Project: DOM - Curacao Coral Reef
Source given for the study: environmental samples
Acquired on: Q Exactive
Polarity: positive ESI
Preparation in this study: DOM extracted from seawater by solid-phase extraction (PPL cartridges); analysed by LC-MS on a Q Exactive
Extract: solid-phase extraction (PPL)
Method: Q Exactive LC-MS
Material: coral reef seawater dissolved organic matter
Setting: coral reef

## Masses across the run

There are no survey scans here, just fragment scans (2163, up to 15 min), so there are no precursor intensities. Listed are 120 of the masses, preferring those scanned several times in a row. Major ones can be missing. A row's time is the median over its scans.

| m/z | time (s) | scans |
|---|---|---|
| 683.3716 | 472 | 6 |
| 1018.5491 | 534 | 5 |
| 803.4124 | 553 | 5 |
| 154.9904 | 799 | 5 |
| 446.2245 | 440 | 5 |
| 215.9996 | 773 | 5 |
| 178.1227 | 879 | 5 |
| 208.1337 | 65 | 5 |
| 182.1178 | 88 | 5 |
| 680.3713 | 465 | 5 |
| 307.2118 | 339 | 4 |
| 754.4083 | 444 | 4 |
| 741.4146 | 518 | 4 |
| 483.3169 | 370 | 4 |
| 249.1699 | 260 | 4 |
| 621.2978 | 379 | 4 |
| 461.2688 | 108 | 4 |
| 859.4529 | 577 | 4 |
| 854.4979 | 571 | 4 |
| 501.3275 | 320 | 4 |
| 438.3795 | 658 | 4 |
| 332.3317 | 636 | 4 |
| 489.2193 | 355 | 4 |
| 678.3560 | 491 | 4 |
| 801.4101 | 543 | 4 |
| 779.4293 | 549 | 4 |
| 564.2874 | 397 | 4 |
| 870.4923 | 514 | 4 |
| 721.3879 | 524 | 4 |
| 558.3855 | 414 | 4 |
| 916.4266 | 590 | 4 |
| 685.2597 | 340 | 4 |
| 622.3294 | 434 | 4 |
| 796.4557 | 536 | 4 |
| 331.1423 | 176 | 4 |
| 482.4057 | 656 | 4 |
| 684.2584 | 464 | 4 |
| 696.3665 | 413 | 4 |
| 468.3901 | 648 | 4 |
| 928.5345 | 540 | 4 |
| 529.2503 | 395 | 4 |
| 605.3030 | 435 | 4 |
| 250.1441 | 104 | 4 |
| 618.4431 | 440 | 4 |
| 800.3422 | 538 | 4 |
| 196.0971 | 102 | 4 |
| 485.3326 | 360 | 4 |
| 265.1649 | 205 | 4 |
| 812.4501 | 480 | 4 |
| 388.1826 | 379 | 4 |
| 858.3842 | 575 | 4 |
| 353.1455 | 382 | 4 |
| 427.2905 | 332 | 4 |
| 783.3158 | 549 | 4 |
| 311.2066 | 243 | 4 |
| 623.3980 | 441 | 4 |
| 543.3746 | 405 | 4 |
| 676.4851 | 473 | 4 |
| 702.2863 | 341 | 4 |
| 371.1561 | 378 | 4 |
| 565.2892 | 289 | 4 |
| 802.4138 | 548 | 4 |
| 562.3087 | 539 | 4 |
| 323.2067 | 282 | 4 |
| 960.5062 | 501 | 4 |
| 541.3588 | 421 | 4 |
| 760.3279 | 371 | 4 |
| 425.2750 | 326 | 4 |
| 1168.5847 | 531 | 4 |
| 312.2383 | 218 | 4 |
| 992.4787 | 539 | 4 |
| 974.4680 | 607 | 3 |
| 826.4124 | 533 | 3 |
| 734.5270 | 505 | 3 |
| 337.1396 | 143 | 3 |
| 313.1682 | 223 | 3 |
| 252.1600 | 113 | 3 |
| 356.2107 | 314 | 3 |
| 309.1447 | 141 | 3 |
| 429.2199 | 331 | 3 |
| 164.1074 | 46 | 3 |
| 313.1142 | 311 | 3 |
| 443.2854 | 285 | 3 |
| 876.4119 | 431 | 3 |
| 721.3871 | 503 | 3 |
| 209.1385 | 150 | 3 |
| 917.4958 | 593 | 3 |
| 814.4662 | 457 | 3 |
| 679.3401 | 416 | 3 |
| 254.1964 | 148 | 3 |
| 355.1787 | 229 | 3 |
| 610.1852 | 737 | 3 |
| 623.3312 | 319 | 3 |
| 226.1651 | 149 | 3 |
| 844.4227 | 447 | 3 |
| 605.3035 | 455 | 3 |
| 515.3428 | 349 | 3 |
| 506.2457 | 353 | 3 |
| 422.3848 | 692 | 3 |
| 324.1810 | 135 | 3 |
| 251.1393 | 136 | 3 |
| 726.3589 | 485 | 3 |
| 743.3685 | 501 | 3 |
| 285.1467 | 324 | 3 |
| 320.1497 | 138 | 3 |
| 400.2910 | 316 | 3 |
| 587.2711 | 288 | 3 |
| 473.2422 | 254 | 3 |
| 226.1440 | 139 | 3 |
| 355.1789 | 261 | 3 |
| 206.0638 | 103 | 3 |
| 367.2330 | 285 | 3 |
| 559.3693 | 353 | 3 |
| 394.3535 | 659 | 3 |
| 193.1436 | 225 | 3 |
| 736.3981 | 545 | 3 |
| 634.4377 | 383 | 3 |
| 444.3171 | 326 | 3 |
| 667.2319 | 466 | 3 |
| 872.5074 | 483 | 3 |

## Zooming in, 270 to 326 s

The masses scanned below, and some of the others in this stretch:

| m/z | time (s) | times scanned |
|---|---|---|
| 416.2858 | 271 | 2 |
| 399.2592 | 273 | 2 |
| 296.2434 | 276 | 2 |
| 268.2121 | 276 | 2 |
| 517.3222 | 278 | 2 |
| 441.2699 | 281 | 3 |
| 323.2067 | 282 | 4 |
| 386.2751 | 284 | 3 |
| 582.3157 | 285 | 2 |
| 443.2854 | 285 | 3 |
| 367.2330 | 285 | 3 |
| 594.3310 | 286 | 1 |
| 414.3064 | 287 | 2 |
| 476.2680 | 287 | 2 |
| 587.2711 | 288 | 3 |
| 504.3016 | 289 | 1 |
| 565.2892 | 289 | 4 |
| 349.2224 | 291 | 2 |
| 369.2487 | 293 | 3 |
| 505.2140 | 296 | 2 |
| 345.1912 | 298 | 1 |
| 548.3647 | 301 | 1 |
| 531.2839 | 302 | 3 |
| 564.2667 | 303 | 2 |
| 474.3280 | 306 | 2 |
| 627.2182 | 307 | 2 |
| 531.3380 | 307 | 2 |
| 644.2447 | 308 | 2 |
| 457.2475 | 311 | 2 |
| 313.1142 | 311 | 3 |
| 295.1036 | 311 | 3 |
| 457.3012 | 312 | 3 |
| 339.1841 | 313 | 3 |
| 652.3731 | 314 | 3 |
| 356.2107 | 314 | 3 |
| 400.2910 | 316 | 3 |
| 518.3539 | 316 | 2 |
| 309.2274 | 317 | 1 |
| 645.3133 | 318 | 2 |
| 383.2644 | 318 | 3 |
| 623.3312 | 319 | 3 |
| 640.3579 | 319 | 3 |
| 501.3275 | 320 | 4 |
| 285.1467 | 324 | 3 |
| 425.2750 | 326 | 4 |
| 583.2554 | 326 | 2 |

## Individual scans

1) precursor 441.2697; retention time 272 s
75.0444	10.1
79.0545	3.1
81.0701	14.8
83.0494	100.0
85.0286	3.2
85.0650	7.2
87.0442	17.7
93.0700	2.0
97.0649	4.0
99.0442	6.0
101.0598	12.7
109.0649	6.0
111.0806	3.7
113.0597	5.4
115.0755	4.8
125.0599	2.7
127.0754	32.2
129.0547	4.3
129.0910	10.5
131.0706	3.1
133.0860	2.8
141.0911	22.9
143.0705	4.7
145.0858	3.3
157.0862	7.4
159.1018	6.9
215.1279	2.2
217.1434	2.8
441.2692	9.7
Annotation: C20H41O10+; most likely C20H40O10 as [M+H]+. No structure assigned.
Annotated peaks: 75.0444 = C3H7O2+; 81.0701 = C6H9+; 83.0494 = C5H7O+; 85.0650 = C5H9O+; 87.0442 = C4H7O2+; 97.0649 = C6H9O+; 99.0442 = C5H7O2+; 101.0598 = C5H9O2+; 109.0649 = C7H9O+; 113.0597 = C6H9O2+; 115.0755 = C6H11O2+; 127.0754 = C7H11O2+; 129.0547 = C6H9O3+; 129.0910 = C7H13O2+; 141.0911 = C8H13O2+; 143.0705 = C7H11O3+; 157.0862 = C8H13O3+; 159.1018 = C8H15O3+; 441.2692 = C20H41O10+ (precursor)

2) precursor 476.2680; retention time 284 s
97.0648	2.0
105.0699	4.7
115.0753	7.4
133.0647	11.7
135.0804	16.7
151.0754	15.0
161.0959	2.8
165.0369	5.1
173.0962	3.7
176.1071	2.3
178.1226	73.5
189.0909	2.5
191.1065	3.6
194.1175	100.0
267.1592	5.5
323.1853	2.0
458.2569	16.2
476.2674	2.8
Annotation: Formula C23H41NO7S ([M+H]+), rings plus double bonds: 4. No structure assigned.
Annotated peaks: 105.0699 = C8H9+; 115.0753 = C6H11O2+; 133.0647 = C9H9O+; 135.0804 = C9H11O+; 151.0754 = C9H11O2+; 165.0369 = C9H9OS+; 178.1226 = C11H16NO+; 194.1175 = C11H16NO2+; 267.1592 = C15H23O4+; 458.2569 = C23H40NO6S+ (loss of H2O); 476.2674 = C23H42NO7S+ (precursor)

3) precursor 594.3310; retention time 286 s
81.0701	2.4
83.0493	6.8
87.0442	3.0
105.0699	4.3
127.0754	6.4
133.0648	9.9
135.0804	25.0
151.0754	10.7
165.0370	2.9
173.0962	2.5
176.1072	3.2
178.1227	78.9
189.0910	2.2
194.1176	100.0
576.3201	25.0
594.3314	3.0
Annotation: Formula only (level 4): ion C28H52NO10S+; adduct uncertain.
Annotated peaks: 83.0493 = C5H7O+; 105.0699 = C8H9+; 127.0754 = C7H11O2+; 133.0648 = C9H9O+; 135.0804 = C9H11O+; 151.0754 = C9H11O2+; 178.1227 = C11H16NO+; 194.1176 = C11H16NO2+; 576.3201 = C28H50NO9S+ (loss of H2O); 594.3314 = C28H52NO10S+ (precursor)

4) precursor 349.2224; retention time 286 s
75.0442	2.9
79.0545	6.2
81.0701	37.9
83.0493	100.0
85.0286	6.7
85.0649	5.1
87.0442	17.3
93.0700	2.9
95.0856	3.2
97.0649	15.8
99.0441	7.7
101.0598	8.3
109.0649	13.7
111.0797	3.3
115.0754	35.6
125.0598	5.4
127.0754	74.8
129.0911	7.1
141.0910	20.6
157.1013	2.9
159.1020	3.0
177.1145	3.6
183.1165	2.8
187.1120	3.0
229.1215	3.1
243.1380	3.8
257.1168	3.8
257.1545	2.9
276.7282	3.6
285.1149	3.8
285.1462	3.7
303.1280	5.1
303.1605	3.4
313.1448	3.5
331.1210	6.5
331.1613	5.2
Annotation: Composition C17H33O7+; not identified further.
Annotated peaks: 79.0545 = C6H7+; 81.0701 = C6H9+; 83.0493 = C5H7O+; 85.0286 = C4H5O2+; 85.0649 = C5H9O+; 87.0442 = C4H7O2+; 97.0649 = C6H9O+; 99.0441 = C5H7O2+; 101.0598 = C5H9O2+; 109.0649 = C7H9O+; 115.0754 = C6H11O2+; 125.0598 = C7H9O2+; 127.0754 = C7H11O2+; 129.0911 = C7H13O2+; 141.0910 = C8H13O2+

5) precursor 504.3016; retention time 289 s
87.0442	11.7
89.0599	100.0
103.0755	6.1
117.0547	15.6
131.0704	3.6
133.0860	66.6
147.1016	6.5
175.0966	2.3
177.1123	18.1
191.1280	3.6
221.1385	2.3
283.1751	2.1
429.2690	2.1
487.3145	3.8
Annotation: C21H46NO12+; most likely C21H42O12 as [M+NH4]+. No structure assigned. Likely class: Carboxylic acids and derivatives.
Annotated peaks: 87.0442 = C4H7O2+; 89.0599 = C4H9O2+; 103.0755 = C5H11O2+; 117.0547 = C5H9O3+; 133.0860 = C6H13O3+; 147.1016 = C7H15O3+; 177.1123 = C8H17O4+
Possible structures for C21H42O12 [M+NH4]+ (probability): O=C(O)CCOCCOCCOCCOCCOCCOCCOCCOCCOCCO 15%; COC(=O)COCCOCCOCCOCCOCCOCCOCCOCCOCCO 7%; other 78%

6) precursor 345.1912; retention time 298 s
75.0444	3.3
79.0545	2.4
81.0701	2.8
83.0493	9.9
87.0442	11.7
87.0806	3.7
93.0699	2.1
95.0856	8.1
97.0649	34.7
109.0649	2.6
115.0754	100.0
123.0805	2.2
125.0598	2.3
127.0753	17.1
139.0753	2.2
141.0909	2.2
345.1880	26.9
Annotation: Composition C17H29O7+; not identified further.
Annotated peaks: 83.0493 = C5H7O+; 87.0442 = C4H7O2+; 95.0856 = C7H11+; 97.0649 = C6H9O+; 115.0754 = C6H11O2+; 127.0753 = C7H11O2+; 345.1880 = C17H29O7+ (precursor)

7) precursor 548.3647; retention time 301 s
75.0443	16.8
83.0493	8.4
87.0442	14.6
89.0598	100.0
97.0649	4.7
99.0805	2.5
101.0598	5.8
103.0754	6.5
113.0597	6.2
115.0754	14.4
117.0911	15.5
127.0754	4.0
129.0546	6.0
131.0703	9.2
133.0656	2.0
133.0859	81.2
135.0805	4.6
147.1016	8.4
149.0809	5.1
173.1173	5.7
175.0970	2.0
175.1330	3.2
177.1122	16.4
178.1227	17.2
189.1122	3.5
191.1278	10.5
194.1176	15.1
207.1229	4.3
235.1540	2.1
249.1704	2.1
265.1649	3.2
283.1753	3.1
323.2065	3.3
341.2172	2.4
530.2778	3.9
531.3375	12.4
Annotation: C24H54NO12+; most likely C24H50O12 as [M+NH4]+. No structure assigned.
Annotated peaks: 75.0443 = C3H7O2+; 83.0493 = C5H7O+; 87.0442 = C4H7O2+; 89.0598 = C4H9O2+; 97.0649 = C6H9O+; 101.0598 = C5H9O2+; 103.0754 = C5H11O2+; 113.0597 = C6H9O2+; 115.0754 = C6H11O2+; 117.0911 = C6H13O2+; 129.0546 = C6H9O3+; 131.0703 = C6H11O3+; 133.0859 = C6H13O3+; 135.0805 = C9H11O+; 147.1016 = C7H15O3+; 149.0809 = C6H13O4+; 173.1173 = C9H17O3+; 177.1122 = C8H17O4+; 178.1227 = C11H16NO+; 191.1278 = C9H19O4+; 194.1176 = C11H16NO2+; 207.1229 = C9H19O5+; 531.3375 = C24H51O12+ (loss of NH3)

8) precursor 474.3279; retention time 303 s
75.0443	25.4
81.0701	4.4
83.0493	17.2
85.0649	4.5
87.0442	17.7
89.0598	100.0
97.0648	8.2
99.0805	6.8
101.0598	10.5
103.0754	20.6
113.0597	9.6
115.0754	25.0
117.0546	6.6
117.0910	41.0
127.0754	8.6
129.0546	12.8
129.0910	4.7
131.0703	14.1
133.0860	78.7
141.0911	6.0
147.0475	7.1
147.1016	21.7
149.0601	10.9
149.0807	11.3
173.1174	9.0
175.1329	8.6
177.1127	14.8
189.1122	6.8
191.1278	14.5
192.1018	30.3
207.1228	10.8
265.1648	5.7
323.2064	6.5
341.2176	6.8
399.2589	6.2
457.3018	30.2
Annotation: Composition C21H48NO10+; not identified further.
Annotated peaks: 75.0443 = C3H7O2+; 81.0701 = C6H9+; 83.0493 = C5H7O+; 85.0649 = C5H9O+; 87.0442 = C4H7O2+; 89.0598 = C4H9O2+; 97.0648 = C6H9O+; 99.0805 = C6H11O+; 101.0598 = C5H9O2+; 103.0754 = C5H11O2+; 113.0597 = C6H9O2+; 115.0754 = C6H11O2+; 117.0546 = C5H9O3+; 117.0910 = C6H13O2+; 127.0754 = C7H11O2+; 129.0546 = C6H9O3+; 129.0910 = C7H13O2+; 131.0703 = C6H11O3+; 133.0860 = C6H13O3+; 141.0911 = C8H13O2+; 147.1016 = C7H15O3+; 149.0601 = C9H9O2+; 149.0807 = C6H13O4+; 173.1174 = C9H17O3+; 175.1329 = C9H19O3+; 177.1127 = C8H17O4+; 189.1122 = C9H17O4+; 191.1278 = C9H19O4+; 192.1018 = C11H14NO2+; 207.1228 = C9H19O5+; 341.2176 = C15H33O8+ (loss of C6H15NO2); 399.2589 = C18H39O9+ (loss of C3H9NO); 457.3018 = C21H45O10+ (loss of NH3)

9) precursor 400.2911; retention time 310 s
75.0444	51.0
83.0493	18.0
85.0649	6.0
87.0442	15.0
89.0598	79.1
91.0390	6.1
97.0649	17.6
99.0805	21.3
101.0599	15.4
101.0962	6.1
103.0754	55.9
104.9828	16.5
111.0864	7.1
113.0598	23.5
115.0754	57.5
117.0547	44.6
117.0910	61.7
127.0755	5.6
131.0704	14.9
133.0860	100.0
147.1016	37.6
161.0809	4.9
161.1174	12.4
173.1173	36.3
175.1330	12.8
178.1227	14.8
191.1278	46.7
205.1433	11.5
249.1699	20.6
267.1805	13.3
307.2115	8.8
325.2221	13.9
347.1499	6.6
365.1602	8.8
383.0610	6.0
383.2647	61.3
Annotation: C18H42NO8+; most likely C18H38O8 as [M+NH4]+. No structure assigned.
Annotated peaks: 75.0444 = C3H7O2+; 83.0493 = C5H7O+; 85.0649 = C5H9O+; 87.0442 = C4H7O2+; 89.0598 = C4H9O2+; 91.0390 = C3H7O3+; 97.0649 = C6H9O+; 99.0805 = C6H11O+; 101.0599 = C5H9O2+; 101.0962 = C6H13O+; 103.0754 = C5H11O2+; 104.9828 = C2HO5+; 113.0598 = C6H9O2+; 115.0754 = C6H11O2+; 117.0547 = C5H9O3+; 117.0910 = C6H13O2+; 127.0755 = C7H11O2+; 131.0704 = C6H11O3+; 133.0860 = C6H13O3+; 147.1016 = C7H15O3+; 161.0809 = C7H13O4+; 161.1174 = C8H17O3+; 173.1173 = C9H17O3+; 175.1330 = C9H19O3+; 178.1227 = C11H16NO+; 191.1278 = C9H19O4+; 205.1433 = C10H21O4+; 267.1805 = C12H27O6+ (loss of C6H15NO2); 307.2115 = C15H31O6+; 325.2221 = C15H33O7+ (loss of C3H9NO); 383.2647 = C18H39O8+ (loss of NH3)

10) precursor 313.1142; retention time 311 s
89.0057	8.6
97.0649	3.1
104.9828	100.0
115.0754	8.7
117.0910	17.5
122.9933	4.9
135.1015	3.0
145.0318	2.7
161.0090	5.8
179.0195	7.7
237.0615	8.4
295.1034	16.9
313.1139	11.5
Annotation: C12H25O5S2+; most likely C12H24O5S2 as [M+H]+. No structure assigned.
Annotated peaks: 89.0057 = C3H5OS+; 115.0754 = C6H11O2+ (loss of C6H14O3S2); 117.0910 = C6H13O2+ (loss of C6H12O3S2); 122.9933 = C3H7OS2+ (loss of C9H18O4); 161.0090 = C6H9OS2+; 179.0195 = C6H11O2S2+ (loss of C6H14O3); 237.0615 = C9H17O3S2+ (loss of C3H8O2); 295.1034 = C12H23O4S2+ (loss of H2O); 313.1139 = C12H25O5S2+ (precursor)

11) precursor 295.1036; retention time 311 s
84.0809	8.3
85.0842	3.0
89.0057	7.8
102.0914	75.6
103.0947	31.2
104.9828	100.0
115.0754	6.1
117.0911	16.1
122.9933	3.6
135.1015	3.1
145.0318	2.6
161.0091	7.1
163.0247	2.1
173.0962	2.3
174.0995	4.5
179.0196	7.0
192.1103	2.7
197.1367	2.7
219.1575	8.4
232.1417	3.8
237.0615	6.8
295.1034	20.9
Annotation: Composition C12H23O4S2+; not identified further. This ion alone may not settle the call.
Annotated peaks: 89.0057 = C3H5OS+; 104.9828 = C3H5S2+ (loss of C9H18O4); 115.0754 = C6H11O2+ (loss of C6H12O2S2); 117.0911 = C6H13O2+ (loss of C6H10O2S2); 161.0091 = C6H9OS2+ (loss of C6H14O3); 179.0196 = C6H11O2S2+ (loss of C6H12O2); 237.0615 = C9H17O3S2+ (loss of C3H6O); 295.1034 = C12H23O4S2+ (precursor)

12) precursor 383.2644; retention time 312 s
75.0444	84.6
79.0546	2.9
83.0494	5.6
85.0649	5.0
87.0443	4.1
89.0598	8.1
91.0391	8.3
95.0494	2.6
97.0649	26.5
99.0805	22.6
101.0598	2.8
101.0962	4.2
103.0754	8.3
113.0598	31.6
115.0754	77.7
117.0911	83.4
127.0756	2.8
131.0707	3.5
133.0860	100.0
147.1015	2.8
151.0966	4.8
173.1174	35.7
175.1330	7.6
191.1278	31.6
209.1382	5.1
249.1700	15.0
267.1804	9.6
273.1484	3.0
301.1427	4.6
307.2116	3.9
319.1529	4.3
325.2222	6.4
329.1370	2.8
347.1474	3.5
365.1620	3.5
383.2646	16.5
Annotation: Elutes with scan 9, and together they fit one molecule, C18H38O8, as [M+NH4]+ there and [M+H]+ here. The ion is then C18H39O8+.
Annotated peaks: 75.0444 = C3H7O2+; 83.0494 = C5H7O+; 85.0649 = C5H9O+; 87.0443 = C4H7O2+; 89.0598 = C4H9O2+; 91.0391 = C3H7O3+; 97.0649 = C6H9O+; 99.0805 = C6H11O+; 101.0962 = C6H13O+; 103.0754 = C5H11O2+; 113.0598 = C6H9O2+; 115.0754 = C6H11O2+; 117.0911 = C6H13O2+; 133.0860 = C6H13O3+; 151.0966 = C6H15O4+; 173.1174 = C9H17O3+; 175.1330 = C9H19O3+; 191.1278 = C9H19O4+ (loss of C9H20O4); 209.1382 = C9H21O5+ (loss of C9H18O3); 249.1700 = C12H25O5+ (loss of C6H14O3); 267.1804 = C12H27O6+ (loss of C6H12O2); 325.2222 = C15H33O7+ (loss of C3H6O); 383.2646 = C18H39O8+ (precursor)

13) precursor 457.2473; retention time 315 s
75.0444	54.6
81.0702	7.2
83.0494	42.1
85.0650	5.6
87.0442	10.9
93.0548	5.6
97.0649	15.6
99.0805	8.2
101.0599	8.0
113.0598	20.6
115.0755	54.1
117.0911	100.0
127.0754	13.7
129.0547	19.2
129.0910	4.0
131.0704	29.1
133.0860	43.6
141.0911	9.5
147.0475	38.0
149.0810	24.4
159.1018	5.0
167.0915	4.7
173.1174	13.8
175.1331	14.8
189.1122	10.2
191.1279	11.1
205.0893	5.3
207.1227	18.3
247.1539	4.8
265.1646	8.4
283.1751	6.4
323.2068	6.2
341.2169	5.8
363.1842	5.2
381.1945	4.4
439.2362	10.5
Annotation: Neutral losses: H2O to 439.2362. Small ions: 173.1174 C9H17O3+, 149.0810 C6H13O4+, 141.0911 C8H13O2+, 133.0860 C6H13O3+, 131.0704 C6H11O3+, 129.0547 C6H9O3+, 127.0754 C7H11O2+, 117.0911 C6H13O2+, 115.0755 C6H11O2+, 113.0598 C6H9O2+, 101.0599 C5H9O2+, 99.0805 C6H11O+, 97.0649 C6H9O+, 93.0548 C3H9O3+, 87.0442 C4H7O2+, 85.0650 C5H9O+, 83.0494 C5H7O+, 81.0702 C6H9+, 75.0444 C3H7O2+. Ranked ion formulas (unconfirmed): C20H41O9S+, score 0.23.

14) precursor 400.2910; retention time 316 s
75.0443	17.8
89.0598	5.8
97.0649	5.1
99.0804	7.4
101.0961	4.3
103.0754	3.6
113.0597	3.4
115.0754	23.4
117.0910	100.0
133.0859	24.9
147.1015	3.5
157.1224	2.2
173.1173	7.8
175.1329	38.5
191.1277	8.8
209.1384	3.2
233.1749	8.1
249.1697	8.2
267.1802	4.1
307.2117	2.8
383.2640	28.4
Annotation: C18H42NO8+; most likely C18H38O8 as [M+NH4]+. No structure assigned.
Annotated peaks: 75.0443 = C3H7O2+; 89.0598 = C4H9O2+; 97.0649 = C6H9O+; 99.0804 = C6H11O+; 101.0961 = C6H13O+; 115.0754 = C6H11O2+; 117.0910 = C6H13O2+; 133.0859 = C6H13O3+; 173.1173 = C9H17O3+; 175.1329 = C9H19O3+; 191.1277 = C9H19O4+; 267.1802 = C12H27O6+ (loss of C6H15NO2); 383.2640 = C18H39O8+ (loss of NH3)
Possible structures for C18H38O8 [M+NH4]+ (probability): CC(CO)OCC(C)OCC(C)OCC(C)OCC(C)OCC(O)CO (in silico) 7%; CC(O)COC(C)COC(C)COC(C)COC(C)COCC(O)CO (in silico) 4%; other 89%

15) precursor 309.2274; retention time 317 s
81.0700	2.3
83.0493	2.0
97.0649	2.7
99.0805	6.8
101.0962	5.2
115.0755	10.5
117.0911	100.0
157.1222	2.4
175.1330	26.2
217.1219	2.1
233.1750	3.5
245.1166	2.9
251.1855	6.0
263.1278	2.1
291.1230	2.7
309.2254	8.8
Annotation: C15H33O6+; most likely C15H32O6 as [M+H]+. No structure assigned. Likely class: Organooxygen compounds.
Annotated peaks: 99.0805 = C6H11O+; 101.0962 = C6H13O+; 115.0755 = C6H11O2+; 117.0911 = C6H13O2+ (loss of C9H20O4); 175.1330 = C9H19O3+ (loss of C6H14O3); 251.1855 = C12H27O5+ (loss of C3H6O); 309.2254 = C15H33O6+ (precursor)
Possible structures for C15H32O6 [M+H]+ (probability): PPG (5), CC(O)COC(C)COC(C)COC(C)COC(C)CO 20%; OCCCOCCCOCCCOCCCOCCCO 10%; CC(O)COCC(C)OC(C)COCC(C)OC(C)CO 8%; CC(O)COC(C)COCC(C)OCC(C)OCC(C)O 5%; CC(O)COCC(C)OCC(C)OCC(C)OCC(C)O (in silico) 3%; other 54%

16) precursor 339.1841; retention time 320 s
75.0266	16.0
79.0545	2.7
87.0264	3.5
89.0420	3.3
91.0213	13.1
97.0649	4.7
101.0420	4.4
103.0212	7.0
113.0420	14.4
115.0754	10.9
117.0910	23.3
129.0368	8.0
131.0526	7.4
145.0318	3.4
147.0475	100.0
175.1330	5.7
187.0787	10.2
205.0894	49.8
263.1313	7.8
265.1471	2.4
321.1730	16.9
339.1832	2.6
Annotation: Tentative composition C15H31O6S+. This ion alone may not settle the call.
Annotated peaks: 75.0266 = C3H7S+; 91.0213 = C3H7OS+; 97.0649 = C6H9O+; 101.0420 = C5H9S+; 103.0212 = C4H7OS+; 113.0420 = C6H9S+; 115.0754 = C6H11O2+; 117.0910 = C6H13O2+; 129.0368 = C6H9OS+; 131.0526 = C6H11OS+; 147.0475 = C6H11O2S+ (loss of C9H20O4); 175.1330 = C9H19O3+ (loss of C6H12O3S); 205.0894 = C9H17O3S+ (loss of C6H14O3); 263.1313 = C12H23O4S+ (loss of C3H8O2); 321.1730 = C15H29O5S+ (loss of H2O); 339.1832 = C15H31O6S+ (precursor)

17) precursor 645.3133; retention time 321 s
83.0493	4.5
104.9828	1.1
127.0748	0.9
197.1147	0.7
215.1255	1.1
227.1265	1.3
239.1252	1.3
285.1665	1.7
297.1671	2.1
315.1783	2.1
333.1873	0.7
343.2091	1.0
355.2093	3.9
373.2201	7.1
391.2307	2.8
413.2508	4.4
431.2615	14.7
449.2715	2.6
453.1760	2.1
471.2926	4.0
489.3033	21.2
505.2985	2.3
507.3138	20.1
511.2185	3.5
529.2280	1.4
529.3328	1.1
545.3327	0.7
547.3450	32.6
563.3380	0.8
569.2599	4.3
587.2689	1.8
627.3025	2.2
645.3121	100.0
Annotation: Small ions: 83.0493 C5H7O+. Ranked ion formulas (unconfirmed): C32H53O9S2+, score 0.12.

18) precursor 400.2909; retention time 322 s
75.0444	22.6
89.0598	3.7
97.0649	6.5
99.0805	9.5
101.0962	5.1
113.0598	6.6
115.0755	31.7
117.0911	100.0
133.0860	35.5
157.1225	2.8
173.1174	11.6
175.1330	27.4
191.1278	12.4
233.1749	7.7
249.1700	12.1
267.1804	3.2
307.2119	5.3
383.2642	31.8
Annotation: C18H42NO8+; most likely C18H38O8 as [M+NH4]+. No structure assigned.
Annotated peaks: 75.0444 = C3H7O2+; 97.0649 = C6H9O+; 99.0805 = C6H11O+; 101.0962 = C6H13O+; 113.0598 = C6H9O2+; 115.0755 = C6H11O2+; 117.0911 = C6H13O2+; 133.0860 = C6H13O3+; 173.1174 = C9H17O3+; 175.1330 = C9H19O3+; 191.1278 = C9H19O4+; 307.2119 = C15H31O6+; 383.2642 = C18H39O8+ (loss of NH3)
Possible structures for C18H38O8 [M+NH4]+ (probability): CC(CO)OCC(C)OCC(C)OCC(C)OCC(C)OCC(O)CO (in silico) 7%; CC(O)COC(C)COC(C)COC(C)COC(C)COCC(O)CO (in silico) 4%; other 89%

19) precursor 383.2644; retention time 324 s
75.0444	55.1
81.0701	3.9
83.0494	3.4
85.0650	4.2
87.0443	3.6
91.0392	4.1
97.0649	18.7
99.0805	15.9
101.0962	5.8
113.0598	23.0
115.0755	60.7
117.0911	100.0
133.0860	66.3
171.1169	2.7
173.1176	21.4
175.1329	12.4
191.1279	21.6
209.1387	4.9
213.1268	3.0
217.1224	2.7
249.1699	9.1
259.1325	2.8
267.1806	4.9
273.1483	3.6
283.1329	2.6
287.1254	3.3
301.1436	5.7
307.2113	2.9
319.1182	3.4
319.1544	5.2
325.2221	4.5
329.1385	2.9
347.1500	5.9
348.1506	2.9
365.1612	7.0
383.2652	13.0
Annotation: This mass peaks at the same time as that of scan 9, and the two masses fit one molecule, C18H38O8, as [M+NH4]+ there and [M+H]+ here. So this ion is probably C18H39O8+.
Annotated peaks: 75.0444 = C3H7O2+; 85.0650 = C5H9O+; 91.0392 = C3H7O3+; 97.0649 = C6H9O+; 99.0805 = C6H11O+; 101.0962 = C6H13O+; 113.0598 = C6H9O2+; 115.0755 = C6H11O2+; 117.0911 = C6H13O2+; 133.0860 = C6H13O3+; 173.1176 = C9H17O3+; 175.1329 = C9H19O3+; 191.1279 = C9H19O4+ (loss of C9H20O4); 209.1387 = C9H21O5+ (loss of C9H18O3); 249.1699 = C12H25O5+ (loss of C6H14O3); 267.1806 = C12H27O6+ (loss of C6H12O2); 325.2221 = C15H33O7+ (loss of C3H6O); 383.2652 = C18H39O8+ (precursor)

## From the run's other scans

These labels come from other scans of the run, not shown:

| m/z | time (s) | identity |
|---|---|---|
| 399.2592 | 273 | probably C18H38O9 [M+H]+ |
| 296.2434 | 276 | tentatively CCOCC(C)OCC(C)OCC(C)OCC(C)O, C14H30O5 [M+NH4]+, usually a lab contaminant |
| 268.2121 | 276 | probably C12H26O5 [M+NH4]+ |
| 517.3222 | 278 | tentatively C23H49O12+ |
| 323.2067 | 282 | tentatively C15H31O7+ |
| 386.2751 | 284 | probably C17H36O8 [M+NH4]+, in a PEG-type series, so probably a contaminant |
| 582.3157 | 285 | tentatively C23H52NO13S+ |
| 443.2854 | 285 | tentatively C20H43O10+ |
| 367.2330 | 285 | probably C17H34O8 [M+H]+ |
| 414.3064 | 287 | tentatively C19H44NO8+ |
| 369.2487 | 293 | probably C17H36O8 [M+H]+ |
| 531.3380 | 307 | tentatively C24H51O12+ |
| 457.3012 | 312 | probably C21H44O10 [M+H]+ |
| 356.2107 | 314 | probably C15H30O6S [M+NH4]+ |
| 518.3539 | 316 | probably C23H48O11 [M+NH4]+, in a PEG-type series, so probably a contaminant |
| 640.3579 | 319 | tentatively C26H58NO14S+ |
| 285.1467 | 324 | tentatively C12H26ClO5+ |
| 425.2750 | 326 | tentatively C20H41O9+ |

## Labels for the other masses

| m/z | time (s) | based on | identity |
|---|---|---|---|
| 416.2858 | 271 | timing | probably [M+NH4]+ of the molecule that gives 399.2592 (C18H38O9) |
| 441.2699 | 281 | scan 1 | probably C20H40O10 [M+H]+ |
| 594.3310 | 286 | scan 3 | C28H52NO10S+ |
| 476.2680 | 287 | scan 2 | probably C23H41NO7S [M+H]+ |
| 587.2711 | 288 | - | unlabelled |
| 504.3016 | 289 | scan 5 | probably C21H42O12 [M+NH4]+, in a PEG-type series, so probably a contaminant |
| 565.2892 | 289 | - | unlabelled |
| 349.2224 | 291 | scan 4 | C17H33O7+ |
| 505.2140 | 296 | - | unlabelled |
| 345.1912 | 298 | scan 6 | C17H29O7+ |
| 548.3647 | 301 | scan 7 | probably C24H50O12 [M+NH4]+, in a PEG-type series, so probably a contaminant |
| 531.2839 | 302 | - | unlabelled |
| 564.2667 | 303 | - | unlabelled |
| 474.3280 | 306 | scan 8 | C21H48NO10+, in a PEG-type series, so probably a contaminant |
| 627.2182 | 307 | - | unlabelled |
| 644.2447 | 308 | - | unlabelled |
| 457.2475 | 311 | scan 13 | unlabelled |
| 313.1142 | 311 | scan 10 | probably C12H24O5S2 [M+H]+ |
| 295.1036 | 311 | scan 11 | probably C12H23O4S2+ |
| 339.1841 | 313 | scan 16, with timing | probably [M+H]+ of the molecule that gives 356.2107 (C15H30O6S) |
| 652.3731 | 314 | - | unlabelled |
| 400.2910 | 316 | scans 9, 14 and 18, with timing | probably [M+NH4]+ of the molecule that gives 383.2644 (C18H38O8) |
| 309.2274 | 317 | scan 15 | probably C15H32O6 [M+H]+ |
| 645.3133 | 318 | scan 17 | unlabelled |
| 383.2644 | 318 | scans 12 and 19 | probably C18H38O8 [M+H]+ |
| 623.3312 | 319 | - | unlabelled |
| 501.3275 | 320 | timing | probably [M+H]+ of the molecule that gives 518.3539 (C23H48O11), in a PEG-type series, so probably a contaminant |
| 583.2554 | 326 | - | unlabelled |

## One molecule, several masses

- At 273 s, 2 masses probably come from one molecule, C18H38O9: 399.2592 [M+H]+ and 416.2858 [M+NH4]+.
- At 314 s, 2 masses probably come from one molecule, C15H30O6S: 356.2107 [M+NH4]+ and 339.1841 [M+H]+.
- At 316 s, 2 masses probably come from one molecule, C23H48O11, in a PEG-type series, so probably a contaminant: 518.3539 [M+NH4]+ and 501.3275 [M+H]+.
- At 318 s, 2 masses probably come from one molecule, C18H38O8: 383.2644 [M+H]+ and 400.2910 [M+NH4]+.